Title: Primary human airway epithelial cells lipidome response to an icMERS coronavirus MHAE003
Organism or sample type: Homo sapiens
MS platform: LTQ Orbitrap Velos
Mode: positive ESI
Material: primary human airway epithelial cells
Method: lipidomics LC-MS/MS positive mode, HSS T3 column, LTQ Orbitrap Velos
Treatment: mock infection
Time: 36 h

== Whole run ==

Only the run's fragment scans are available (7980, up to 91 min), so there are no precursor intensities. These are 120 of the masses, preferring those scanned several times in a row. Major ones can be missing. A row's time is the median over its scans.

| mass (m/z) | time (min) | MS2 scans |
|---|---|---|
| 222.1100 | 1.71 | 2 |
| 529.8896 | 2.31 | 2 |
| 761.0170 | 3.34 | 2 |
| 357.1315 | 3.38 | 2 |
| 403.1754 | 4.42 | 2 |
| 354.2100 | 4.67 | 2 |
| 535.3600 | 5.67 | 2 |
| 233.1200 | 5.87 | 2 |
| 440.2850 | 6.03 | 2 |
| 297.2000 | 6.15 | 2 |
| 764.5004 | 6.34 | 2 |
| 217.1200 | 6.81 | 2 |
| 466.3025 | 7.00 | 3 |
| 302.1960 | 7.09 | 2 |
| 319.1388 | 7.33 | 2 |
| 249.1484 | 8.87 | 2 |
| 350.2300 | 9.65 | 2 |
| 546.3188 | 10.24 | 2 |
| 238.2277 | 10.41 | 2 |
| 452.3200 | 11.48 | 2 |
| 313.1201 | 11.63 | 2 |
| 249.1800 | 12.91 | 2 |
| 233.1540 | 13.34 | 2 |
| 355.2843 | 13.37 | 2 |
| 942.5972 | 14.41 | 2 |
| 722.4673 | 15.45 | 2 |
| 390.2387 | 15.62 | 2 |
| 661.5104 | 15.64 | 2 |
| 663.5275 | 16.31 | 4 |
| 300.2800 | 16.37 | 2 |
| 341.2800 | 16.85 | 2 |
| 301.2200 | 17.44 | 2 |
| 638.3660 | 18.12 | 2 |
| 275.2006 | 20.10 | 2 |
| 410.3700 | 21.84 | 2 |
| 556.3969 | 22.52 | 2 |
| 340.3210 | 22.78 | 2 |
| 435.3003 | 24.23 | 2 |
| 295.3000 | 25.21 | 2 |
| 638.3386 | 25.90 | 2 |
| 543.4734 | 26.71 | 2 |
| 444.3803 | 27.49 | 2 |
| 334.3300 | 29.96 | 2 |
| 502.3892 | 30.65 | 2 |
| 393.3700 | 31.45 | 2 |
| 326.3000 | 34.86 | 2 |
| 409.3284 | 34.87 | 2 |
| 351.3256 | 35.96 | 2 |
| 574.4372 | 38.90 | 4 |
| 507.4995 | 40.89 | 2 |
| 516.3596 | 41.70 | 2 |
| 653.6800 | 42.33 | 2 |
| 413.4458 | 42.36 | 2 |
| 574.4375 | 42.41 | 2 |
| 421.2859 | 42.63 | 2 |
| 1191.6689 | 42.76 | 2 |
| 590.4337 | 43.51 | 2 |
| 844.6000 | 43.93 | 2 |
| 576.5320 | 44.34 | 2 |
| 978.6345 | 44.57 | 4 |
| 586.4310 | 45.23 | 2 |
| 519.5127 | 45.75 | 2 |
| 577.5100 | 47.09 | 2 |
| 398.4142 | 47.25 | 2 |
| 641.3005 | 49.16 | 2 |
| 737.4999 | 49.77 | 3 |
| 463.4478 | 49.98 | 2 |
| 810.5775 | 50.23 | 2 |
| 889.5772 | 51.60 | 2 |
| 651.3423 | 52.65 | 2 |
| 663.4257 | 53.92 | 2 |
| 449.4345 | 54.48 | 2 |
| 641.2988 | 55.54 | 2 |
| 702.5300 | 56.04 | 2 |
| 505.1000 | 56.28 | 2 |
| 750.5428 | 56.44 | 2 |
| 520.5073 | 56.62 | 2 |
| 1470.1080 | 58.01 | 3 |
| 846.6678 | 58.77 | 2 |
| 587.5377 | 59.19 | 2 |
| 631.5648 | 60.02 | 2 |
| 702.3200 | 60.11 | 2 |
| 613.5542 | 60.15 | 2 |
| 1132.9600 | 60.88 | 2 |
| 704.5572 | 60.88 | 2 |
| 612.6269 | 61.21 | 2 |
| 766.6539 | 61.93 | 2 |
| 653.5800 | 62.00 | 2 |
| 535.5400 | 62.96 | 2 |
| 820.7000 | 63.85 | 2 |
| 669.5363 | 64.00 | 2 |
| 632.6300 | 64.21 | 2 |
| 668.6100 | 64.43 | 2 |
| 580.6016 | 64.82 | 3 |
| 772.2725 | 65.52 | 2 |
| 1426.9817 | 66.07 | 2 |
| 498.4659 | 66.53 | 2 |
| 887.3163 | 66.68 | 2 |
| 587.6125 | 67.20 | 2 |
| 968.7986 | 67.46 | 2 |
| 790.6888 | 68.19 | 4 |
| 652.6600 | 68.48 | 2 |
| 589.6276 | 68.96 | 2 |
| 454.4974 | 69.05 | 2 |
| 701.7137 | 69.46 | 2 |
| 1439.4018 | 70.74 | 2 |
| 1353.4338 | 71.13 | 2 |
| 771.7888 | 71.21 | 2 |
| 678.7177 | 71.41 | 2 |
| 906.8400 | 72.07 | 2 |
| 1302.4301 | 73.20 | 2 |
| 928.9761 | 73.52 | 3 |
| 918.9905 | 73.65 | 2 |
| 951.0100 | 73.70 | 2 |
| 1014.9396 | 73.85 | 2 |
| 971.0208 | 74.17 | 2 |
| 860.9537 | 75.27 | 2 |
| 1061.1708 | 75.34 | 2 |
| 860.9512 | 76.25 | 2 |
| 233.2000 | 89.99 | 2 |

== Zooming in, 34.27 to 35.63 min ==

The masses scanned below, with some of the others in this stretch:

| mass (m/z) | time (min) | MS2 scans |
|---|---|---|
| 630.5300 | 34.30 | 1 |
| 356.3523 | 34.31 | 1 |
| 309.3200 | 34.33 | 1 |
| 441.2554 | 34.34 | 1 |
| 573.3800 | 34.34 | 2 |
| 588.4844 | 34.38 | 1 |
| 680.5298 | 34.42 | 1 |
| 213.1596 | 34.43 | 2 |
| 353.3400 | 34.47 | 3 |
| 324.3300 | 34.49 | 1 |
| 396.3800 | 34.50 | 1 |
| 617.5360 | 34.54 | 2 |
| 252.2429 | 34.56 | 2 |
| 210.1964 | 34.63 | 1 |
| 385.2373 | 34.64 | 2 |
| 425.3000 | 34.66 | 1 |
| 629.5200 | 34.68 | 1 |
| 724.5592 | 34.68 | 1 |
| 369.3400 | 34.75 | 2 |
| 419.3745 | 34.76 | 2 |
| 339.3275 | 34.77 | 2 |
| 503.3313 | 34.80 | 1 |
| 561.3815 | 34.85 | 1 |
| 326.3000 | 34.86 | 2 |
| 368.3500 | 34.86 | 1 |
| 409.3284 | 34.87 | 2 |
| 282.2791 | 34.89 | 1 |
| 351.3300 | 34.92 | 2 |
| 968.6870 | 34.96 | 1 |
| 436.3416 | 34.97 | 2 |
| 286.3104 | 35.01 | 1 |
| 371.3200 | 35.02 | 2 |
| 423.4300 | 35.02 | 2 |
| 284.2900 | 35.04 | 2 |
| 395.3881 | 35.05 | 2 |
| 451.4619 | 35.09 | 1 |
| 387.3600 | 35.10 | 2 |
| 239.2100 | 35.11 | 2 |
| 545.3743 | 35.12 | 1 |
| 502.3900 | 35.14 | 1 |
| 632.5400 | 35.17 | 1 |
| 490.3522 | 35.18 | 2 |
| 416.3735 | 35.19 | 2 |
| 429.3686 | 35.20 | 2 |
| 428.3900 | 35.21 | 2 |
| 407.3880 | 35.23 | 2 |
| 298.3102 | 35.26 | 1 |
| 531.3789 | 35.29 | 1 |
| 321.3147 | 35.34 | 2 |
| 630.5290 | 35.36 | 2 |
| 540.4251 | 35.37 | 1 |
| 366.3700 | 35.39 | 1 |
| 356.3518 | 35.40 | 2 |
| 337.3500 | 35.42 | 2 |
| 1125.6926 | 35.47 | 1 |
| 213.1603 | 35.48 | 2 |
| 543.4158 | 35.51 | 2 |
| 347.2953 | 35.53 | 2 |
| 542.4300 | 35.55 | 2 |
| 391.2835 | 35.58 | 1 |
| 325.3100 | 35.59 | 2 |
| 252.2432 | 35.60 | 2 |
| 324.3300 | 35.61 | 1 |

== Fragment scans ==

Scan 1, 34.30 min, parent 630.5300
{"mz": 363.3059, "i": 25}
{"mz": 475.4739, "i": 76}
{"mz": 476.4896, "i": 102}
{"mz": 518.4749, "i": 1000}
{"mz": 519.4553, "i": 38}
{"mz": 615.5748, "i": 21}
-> Likely inorganic or metal-containing ion. This scan alone may not settle the call.

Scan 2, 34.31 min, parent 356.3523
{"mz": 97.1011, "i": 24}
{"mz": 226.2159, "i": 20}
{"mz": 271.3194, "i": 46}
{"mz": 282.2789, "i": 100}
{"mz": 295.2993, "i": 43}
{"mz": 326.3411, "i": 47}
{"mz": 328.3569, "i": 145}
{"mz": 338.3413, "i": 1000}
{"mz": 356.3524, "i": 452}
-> Losses from the precursor: H2O to 338.3413, CO to 328.3569. Likely formula C22H45NO2 ([M+H]+, ion C22H46NO2+).

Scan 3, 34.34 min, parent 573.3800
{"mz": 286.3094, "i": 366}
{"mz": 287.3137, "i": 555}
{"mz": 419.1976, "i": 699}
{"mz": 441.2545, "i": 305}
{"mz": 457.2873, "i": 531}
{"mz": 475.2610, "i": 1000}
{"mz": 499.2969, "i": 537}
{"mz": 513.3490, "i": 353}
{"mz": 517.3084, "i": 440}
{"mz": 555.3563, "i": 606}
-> Formula: undetermined. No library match.

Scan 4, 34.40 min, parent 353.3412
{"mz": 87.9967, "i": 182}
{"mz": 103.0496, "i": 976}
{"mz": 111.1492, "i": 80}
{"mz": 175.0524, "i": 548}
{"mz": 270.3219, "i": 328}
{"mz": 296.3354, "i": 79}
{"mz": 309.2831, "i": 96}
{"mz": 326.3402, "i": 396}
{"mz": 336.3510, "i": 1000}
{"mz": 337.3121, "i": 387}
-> Ion formula C23H45O2+; adduct and structure open. This scan alone may not settle the call. Much of the strong signal is not assigned to this ion.

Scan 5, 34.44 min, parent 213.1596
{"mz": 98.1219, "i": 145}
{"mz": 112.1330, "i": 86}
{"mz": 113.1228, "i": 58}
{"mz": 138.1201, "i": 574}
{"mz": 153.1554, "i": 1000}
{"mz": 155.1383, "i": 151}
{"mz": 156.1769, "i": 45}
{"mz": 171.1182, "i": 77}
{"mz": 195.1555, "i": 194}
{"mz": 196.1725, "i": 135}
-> Ion formula probably C11H21N2O2+. This scan alone may not settle the call. Much of the strong signal is not assigned to this ion.

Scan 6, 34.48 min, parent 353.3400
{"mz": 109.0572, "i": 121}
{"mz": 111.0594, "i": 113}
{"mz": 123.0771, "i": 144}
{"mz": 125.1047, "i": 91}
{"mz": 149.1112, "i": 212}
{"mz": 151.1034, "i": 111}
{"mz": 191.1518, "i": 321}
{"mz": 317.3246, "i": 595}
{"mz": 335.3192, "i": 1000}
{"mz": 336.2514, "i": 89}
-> Ion formula C23H45O2+; adduct and structure open. This scan alone may not settle the call. Much of the strong signal is not assigned to this ion.

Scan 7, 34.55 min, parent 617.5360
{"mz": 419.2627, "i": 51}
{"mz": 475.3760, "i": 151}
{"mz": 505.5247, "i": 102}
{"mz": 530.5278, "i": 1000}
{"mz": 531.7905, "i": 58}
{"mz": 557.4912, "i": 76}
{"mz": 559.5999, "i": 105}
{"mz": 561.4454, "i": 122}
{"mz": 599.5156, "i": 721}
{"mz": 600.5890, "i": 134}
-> Likely inorganic or metal-containing ion.

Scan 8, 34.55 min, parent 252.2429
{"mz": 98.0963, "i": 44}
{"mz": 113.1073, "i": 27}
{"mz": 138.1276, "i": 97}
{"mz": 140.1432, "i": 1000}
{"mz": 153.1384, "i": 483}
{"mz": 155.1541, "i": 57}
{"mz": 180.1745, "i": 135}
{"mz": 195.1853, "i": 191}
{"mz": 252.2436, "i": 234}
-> Likely formula C15H29N3 ([M+H]+, ion C15H30N3+).

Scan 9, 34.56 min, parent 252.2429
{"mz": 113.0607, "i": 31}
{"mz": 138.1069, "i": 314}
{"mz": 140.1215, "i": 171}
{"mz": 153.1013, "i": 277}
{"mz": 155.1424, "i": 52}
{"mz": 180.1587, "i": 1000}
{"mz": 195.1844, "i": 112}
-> Ion formula C15H30N3+; adduct and structure open. This scan alone may not settle the call. Much of the strong signal is not assigned to this ion.

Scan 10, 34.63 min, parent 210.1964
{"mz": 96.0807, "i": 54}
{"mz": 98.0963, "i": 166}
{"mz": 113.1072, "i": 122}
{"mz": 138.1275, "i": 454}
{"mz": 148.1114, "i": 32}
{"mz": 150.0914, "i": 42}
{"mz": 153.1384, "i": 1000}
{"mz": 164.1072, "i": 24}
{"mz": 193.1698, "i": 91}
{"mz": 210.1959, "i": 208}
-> Likely formula C12H23N3 ([M+H]+, ion C12H24N3+).

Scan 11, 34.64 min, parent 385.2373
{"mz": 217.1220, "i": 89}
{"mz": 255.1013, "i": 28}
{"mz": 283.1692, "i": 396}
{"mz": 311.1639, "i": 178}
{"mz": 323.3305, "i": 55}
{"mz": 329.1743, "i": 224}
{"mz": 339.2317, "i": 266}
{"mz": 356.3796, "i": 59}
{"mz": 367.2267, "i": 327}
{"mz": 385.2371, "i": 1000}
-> Ion formula C24H33O4+; adduct and structure open.

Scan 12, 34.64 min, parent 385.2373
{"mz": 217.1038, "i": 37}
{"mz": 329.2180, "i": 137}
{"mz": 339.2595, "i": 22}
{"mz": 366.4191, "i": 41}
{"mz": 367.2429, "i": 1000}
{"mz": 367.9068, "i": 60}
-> Ion formula C24H33O4+; adduct and structure open. This scan alone may not settle the call. Much of the strong signal is not assigned to this ion.

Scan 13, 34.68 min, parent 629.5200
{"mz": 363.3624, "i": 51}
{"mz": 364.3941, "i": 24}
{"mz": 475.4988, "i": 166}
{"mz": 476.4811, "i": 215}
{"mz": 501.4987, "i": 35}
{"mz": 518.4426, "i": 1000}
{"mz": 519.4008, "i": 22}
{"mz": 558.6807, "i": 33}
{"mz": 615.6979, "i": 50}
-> Likely inorganic or metal-containing ion. This scan alone may not settle the call.

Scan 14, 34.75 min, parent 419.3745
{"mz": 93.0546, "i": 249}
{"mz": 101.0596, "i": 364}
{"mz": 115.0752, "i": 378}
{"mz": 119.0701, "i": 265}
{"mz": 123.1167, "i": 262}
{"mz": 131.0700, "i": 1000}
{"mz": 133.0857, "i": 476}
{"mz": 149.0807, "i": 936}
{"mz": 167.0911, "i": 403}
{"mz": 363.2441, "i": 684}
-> Likely formula C24H50O5 ([M+H]+, ion C24H51O5+).
Chance of each structure for C24H50O5 [M+H]+: CC(C)CCCCCCCCCCCCCCCOCC(O)COCC(O)CO (19%); 3-(2-hydroxy-3-octadecoxypropoxy)propane-1,2-diol, CCCCCCCCCCCCCCCCCCOCC(O)COCC(O)CO (9%); other (72%)

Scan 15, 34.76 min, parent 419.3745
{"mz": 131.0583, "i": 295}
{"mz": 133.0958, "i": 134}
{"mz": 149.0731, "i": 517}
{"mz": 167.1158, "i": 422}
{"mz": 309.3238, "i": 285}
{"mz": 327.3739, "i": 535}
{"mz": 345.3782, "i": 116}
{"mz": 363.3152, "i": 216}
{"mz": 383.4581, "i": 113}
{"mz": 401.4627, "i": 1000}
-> Ion formula probably C24H51O5+. This scan alone may not settle the call. Much of the strong signal is not assigned to this ion.

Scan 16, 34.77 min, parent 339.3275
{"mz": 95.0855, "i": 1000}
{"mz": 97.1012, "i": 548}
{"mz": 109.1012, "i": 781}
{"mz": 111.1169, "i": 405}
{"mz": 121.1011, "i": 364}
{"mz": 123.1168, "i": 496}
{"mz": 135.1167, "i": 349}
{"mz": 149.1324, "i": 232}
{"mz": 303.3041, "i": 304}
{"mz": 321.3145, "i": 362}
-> Tentative: FA 22:1 (C22H42O2, [M+H]+).

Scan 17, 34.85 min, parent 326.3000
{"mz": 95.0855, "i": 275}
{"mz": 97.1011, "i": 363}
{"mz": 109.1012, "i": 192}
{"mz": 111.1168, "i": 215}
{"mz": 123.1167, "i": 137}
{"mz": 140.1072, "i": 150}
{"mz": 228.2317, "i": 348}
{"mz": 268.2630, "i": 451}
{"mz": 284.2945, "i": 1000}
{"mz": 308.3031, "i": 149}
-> Low-mass fragments fit 123.1167 C9H15+, 111.1168 C8H15+, 109.1012 C8H13+, 97.1011 C7H13+, 95.0855 C7H11+. Formula: undetermined. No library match.

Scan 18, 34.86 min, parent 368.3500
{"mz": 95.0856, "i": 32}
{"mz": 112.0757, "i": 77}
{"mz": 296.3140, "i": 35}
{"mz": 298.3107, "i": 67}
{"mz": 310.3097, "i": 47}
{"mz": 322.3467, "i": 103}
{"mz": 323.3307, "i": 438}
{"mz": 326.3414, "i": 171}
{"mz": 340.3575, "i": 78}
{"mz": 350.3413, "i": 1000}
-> Losses from the precursor: H2O to 350.3413, C2H2O to 326.3414. Ion formula probably C23H46NO2+. This scan alone may not settle the call.

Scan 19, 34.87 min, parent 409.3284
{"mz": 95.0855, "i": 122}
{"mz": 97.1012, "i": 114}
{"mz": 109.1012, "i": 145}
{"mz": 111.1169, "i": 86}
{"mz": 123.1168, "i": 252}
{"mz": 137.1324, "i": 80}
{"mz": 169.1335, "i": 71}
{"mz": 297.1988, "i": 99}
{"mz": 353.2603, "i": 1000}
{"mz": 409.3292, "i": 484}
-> Low-mass fragments fit 123.1168 C9H15+, 111.1169 C8H15+, 109.1012 C8H13+, 97.1012 C7H13+, 95.0855 C7H11+. Formula: undetermined. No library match.

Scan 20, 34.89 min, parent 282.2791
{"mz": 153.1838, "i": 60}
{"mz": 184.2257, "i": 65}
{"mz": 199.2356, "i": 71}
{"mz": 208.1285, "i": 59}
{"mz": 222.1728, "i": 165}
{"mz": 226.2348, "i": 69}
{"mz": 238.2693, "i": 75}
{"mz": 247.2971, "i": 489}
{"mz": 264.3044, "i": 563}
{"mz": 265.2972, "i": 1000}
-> Ion formula probably C18H36NO+. Much of the strong signal is not assigned to this ion.

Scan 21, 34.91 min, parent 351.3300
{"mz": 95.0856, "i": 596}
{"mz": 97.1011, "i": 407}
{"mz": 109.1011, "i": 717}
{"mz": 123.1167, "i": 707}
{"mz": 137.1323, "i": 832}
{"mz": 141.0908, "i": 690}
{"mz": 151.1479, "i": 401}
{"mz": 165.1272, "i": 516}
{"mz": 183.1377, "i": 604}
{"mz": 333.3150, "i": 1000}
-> Low-mass fragments fit 137.1323 C10H17+, 123.1167 C9H15+, 109.1011 C8H13+, 97.1011 C7H13+, 95.0856 C7H11+. Formula: undetermined. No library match.

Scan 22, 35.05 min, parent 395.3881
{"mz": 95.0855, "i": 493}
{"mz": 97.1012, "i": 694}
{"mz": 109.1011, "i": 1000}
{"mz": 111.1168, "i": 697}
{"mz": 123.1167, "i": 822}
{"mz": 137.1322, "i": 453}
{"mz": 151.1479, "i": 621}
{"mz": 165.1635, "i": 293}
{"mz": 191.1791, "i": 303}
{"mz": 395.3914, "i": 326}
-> Assigned ions: 123.1167 C9H15+, 109.1011 C8H13+. Likely formula C26H50O2 ([M+H]+, ion C26H51O2+).

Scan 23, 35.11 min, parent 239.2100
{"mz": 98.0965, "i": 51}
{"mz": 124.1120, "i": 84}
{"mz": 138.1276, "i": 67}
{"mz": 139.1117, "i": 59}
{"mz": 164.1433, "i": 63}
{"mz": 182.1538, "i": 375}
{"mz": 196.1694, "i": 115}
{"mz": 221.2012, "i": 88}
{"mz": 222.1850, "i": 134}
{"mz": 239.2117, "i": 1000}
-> Ion formula C14H27N2O+; adduct and structure open.

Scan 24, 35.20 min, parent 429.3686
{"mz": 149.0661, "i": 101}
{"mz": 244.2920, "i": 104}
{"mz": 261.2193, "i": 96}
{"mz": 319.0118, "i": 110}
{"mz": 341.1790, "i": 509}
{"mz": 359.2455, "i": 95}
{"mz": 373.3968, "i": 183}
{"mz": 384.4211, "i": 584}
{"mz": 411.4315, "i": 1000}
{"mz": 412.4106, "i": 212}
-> Ion formula C27H50NaO2+; adduct and structure open. This ion alone may not settle the call. Much of the strong signal is not assigned to this ion.

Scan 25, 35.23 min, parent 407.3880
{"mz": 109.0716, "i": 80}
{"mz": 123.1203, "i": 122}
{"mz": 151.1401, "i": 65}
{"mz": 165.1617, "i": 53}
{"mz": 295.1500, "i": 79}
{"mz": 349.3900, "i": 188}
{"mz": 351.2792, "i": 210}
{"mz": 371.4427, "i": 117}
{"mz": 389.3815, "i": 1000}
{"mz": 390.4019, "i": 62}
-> Ion formula probably C27H51O2+.

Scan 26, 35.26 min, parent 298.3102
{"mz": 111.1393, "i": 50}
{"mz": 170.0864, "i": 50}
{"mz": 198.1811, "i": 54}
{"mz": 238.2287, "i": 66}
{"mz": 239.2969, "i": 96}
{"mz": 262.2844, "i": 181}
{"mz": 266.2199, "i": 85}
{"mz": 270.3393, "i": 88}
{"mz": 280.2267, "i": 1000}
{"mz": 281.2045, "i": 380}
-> Ion formula probably C19H40NO+.

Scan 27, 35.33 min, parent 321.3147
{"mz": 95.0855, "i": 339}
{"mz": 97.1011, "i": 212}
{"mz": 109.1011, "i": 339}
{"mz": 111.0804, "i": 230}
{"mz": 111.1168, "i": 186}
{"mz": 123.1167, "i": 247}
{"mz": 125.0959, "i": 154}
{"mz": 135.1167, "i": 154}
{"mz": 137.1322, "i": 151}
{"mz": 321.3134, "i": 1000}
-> Ion formula C22H41O+; adduct and structure open.

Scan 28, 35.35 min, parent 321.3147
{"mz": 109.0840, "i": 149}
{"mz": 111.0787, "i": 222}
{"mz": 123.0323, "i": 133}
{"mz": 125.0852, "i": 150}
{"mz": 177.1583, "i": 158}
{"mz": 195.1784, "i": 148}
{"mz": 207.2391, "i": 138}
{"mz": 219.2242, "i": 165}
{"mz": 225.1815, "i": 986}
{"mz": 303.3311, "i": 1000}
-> Ion formula C22H41O+; adduct and structure open. This scan alone may not settle the call. Much of the strong signal is not assigned to this ion.

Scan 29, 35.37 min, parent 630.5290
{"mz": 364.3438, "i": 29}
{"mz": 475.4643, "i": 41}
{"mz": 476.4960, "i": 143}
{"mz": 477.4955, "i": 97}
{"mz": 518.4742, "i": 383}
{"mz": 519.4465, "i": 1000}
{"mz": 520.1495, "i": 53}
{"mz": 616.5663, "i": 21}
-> Likely inorganic or metal-containing ion. This scan alone may not settle the call.

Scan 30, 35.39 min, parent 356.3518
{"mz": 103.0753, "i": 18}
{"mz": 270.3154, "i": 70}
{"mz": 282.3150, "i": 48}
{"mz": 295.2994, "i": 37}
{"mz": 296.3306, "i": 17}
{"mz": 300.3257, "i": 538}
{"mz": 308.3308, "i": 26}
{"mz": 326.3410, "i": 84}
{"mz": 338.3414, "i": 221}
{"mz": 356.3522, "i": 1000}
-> Fragments: 338.3414 C22H44NO+, 326.3410 C21H44NO+, 300.3257 C19H42NO+. Likely formula C22H45NO2 ([M+H]+, ion C22H46NO2+).

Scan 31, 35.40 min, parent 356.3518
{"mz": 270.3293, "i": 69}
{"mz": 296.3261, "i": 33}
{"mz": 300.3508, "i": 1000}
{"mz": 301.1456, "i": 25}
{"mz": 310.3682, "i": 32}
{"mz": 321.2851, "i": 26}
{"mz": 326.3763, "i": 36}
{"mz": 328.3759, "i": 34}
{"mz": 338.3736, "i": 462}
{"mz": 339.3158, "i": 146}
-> Ion formula C22H46NO2+; adduct and structure open. Much of the strong signal is not assigned to this ion.

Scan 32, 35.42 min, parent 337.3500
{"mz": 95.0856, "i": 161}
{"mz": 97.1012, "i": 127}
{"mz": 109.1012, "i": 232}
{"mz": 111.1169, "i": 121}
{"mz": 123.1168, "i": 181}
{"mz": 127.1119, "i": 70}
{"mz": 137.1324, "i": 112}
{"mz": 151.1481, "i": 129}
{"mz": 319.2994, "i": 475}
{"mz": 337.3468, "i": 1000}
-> Low-mass fragments fit 123.1168 C9H15+, 111.1169 C8H15+, 109.1012 C8H13+, 97.1012 C7H13+, 95.0856 C7H11+. Formula: undetermined. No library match.

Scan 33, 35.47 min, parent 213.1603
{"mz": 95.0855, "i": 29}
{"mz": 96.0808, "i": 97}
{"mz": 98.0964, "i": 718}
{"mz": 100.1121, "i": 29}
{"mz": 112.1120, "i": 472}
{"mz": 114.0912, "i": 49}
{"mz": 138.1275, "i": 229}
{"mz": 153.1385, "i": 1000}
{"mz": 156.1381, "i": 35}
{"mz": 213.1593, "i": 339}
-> Fragment formulas: 153.1385 C9H17N2+, 138.1275 C9H16N+, 114.0912 C6H12NO+, 112.1120 C7H14N+, 98.0964 C6H12N+, 96.0808 C6H10N+. Likely formula C11H20N2O2 ([M+H]+, ion C11H21N2O2+).

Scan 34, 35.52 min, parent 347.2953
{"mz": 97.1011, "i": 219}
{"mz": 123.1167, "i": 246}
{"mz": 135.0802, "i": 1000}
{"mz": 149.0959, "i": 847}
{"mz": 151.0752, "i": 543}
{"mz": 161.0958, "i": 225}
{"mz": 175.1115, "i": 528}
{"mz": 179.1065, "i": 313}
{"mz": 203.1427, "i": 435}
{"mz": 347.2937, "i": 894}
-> Assigned ions: 151.0752 C9H11O2+, 149.0959 C10H13O+, 135.0802 C9H11O+. Ion formula C23H39O2+; adduct and structure open.

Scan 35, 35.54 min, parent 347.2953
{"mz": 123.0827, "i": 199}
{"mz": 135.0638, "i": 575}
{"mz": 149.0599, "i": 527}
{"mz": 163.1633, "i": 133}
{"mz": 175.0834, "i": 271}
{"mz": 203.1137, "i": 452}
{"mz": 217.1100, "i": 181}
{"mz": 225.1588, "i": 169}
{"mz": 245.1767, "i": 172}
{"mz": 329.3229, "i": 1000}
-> Ion formula probably C23H39O2+. This scan alone may not settle the call. Much of the strong signal is not assigned to this ion.

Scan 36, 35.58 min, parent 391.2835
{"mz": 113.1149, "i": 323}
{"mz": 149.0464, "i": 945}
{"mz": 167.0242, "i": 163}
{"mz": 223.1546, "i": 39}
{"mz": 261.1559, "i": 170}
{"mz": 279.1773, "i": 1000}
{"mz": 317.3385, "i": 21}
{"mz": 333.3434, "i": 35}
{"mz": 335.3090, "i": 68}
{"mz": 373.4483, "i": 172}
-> Likely siloxane background ion.

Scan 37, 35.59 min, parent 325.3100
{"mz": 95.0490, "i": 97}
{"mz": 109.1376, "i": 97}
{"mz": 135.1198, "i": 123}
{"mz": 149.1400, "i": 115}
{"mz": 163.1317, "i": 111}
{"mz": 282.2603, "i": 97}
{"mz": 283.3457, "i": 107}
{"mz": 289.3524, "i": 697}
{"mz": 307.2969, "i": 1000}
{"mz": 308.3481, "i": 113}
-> Ion formula C21H41O2+; adduct and structure open. This scan alone may not settle the call.

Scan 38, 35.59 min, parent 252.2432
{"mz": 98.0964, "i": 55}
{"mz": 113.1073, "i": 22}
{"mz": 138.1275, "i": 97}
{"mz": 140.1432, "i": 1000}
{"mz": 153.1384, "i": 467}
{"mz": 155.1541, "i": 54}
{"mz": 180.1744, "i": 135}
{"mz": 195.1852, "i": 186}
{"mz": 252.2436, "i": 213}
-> Likely formula C15H29N3 ([M+H]+, ion C15H30N3+).

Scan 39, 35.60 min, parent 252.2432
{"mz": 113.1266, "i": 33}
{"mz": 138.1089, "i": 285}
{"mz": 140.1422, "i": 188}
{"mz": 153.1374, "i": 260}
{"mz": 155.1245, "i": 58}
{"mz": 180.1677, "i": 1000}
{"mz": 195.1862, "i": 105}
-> Ion formula probably C15H30N3+. This scan alone may not settle the call. Much of the strong signal is not assigned to this ion.

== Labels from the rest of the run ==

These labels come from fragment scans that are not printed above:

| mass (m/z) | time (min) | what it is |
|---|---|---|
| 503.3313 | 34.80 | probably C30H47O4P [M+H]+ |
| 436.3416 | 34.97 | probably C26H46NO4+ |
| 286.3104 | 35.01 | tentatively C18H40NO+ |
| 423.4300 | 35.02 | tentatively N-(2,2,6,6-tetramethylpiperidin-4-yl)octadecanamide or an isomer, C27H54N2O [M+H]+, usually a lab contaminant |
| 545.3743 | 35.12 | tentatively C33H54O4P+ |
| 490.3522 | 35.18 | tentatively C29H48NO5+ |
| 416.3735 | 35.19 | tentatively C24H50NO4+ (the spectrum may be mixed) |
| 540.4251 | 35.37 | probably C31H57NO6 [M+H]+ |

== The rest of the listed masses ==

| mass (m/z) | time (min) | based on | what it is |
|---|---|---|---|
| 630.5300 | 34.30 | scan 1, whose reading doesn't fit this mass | not assigned |
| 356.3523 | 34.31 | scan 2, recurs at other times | probably C22H45NO2 [M+H]+ (perhaps background, or a peak's tail) |
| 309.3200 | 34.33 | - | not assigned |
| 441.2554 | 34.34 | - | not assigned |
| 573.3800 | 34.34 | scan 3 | not assigned |
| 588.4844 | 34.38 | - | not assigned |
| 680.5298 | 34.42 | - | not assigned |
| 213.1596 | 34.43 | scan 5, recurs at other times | tentatively C11H21N2O2+ (the spectrum may be mixed) (perhaps background, or a peak's tail) |
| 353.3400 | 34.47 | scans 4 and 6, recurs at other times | probably C23H45O2+ (the spectrum may be mixed) (perhaps background, or a peak's tail) |
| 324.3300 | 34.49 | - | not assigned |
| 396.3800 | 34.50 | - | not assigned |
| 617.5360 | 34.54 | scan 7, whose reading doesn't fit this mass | not assigned |
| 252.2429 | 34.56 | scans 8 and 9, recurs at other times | probably C15H29N3 [M+H]+ (perhaps background, or a peak's tail) |
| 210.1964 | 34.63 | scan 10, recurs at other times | probably C12H23N3 [M+H]+ (perhaps background, or a peak's tail) |
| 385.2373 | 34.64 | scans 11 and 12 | C24H33O4+ |
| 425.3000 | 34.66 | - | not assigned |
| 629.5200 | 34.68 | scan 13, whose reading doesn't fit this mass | not assigned |
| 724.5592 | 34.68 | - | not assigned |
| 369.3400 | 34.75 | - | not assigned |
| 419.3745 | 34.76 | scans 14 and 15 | probably C24H50O5 [M+H]+ |
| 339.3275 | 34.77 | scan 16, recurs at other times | tentatively FA 22:1 or an isomer, C22H42O2 [M+H]+ (perhaps background, or a peak's tail) |
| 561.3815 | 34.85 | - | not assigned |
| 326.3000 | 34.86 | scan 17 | not assigned |
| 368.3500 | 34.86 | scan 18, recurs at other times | tentatively C23H46NO2+ (perhaps background, or a peak's tail) |
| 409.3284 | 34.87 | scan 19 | not assigned |
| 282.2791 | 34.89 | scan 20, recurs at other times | tentatively C18H36NO+ (the spectrum may be mixed) (perhaps background, or a peak's tail) |
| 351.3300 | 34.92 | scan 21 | not assigned |
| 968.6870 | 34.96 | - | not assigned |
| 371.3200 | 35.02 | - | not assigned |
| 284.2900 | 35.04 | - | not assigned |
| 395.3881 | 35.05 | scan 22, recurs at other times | probably C26H50O2 [M+H]+ (perhaps background, or a peak's tail) |
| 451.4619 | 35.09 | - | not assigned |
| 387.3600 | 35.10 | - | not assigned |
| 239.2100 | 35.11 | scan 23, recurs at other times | C14H27N2O+ (perhaps background, or a peak's tail) |
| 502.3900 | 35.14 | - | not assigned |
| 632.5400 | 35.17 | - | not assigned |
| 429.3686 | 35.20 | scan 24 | probably C27H50NaO2+ (the spectrum may be mixed) |
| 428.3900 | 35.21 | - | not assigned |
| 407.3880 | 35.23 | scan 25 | tentatively C27H51O2+ |
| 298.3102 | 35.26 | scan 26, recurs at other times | tentatively C19H40NO+ (perhaps background, or a peak's tail) |
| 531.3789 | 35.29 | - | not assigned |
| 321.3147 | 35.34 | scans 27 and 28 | C22H41O+ |
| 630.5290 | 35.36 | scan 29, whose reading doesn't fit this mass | not assigned |
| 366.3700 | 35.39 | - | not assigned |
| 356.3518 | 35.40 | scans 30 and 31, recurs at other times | probably C22H45NO2 [M+H]+ (perhaps background, or a peak's tail) |
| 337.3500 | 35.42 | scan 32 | not assigned |
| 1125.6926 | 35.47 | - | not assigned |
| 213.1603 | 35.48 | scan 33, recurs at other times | probably C11H20N2O2 [M+H]+ (perhaps background, or a peak's tail) |
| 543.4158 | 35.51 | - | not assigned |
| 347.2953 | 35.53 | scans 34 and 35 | C23H39O2+ |
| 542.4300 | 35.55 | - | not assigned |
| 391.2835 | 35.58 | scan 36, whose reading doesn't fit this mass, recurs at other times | not assigned (perhaps background, or a peak's tail) |
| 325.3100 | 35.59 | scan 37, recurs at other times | probably C21H41O2+ (perhaps background, or a peak's tail) |
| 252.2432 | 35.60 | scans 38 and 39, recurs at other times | probably C15H29N3 [M+H]+ (perhaps background, or a peak's tail) |
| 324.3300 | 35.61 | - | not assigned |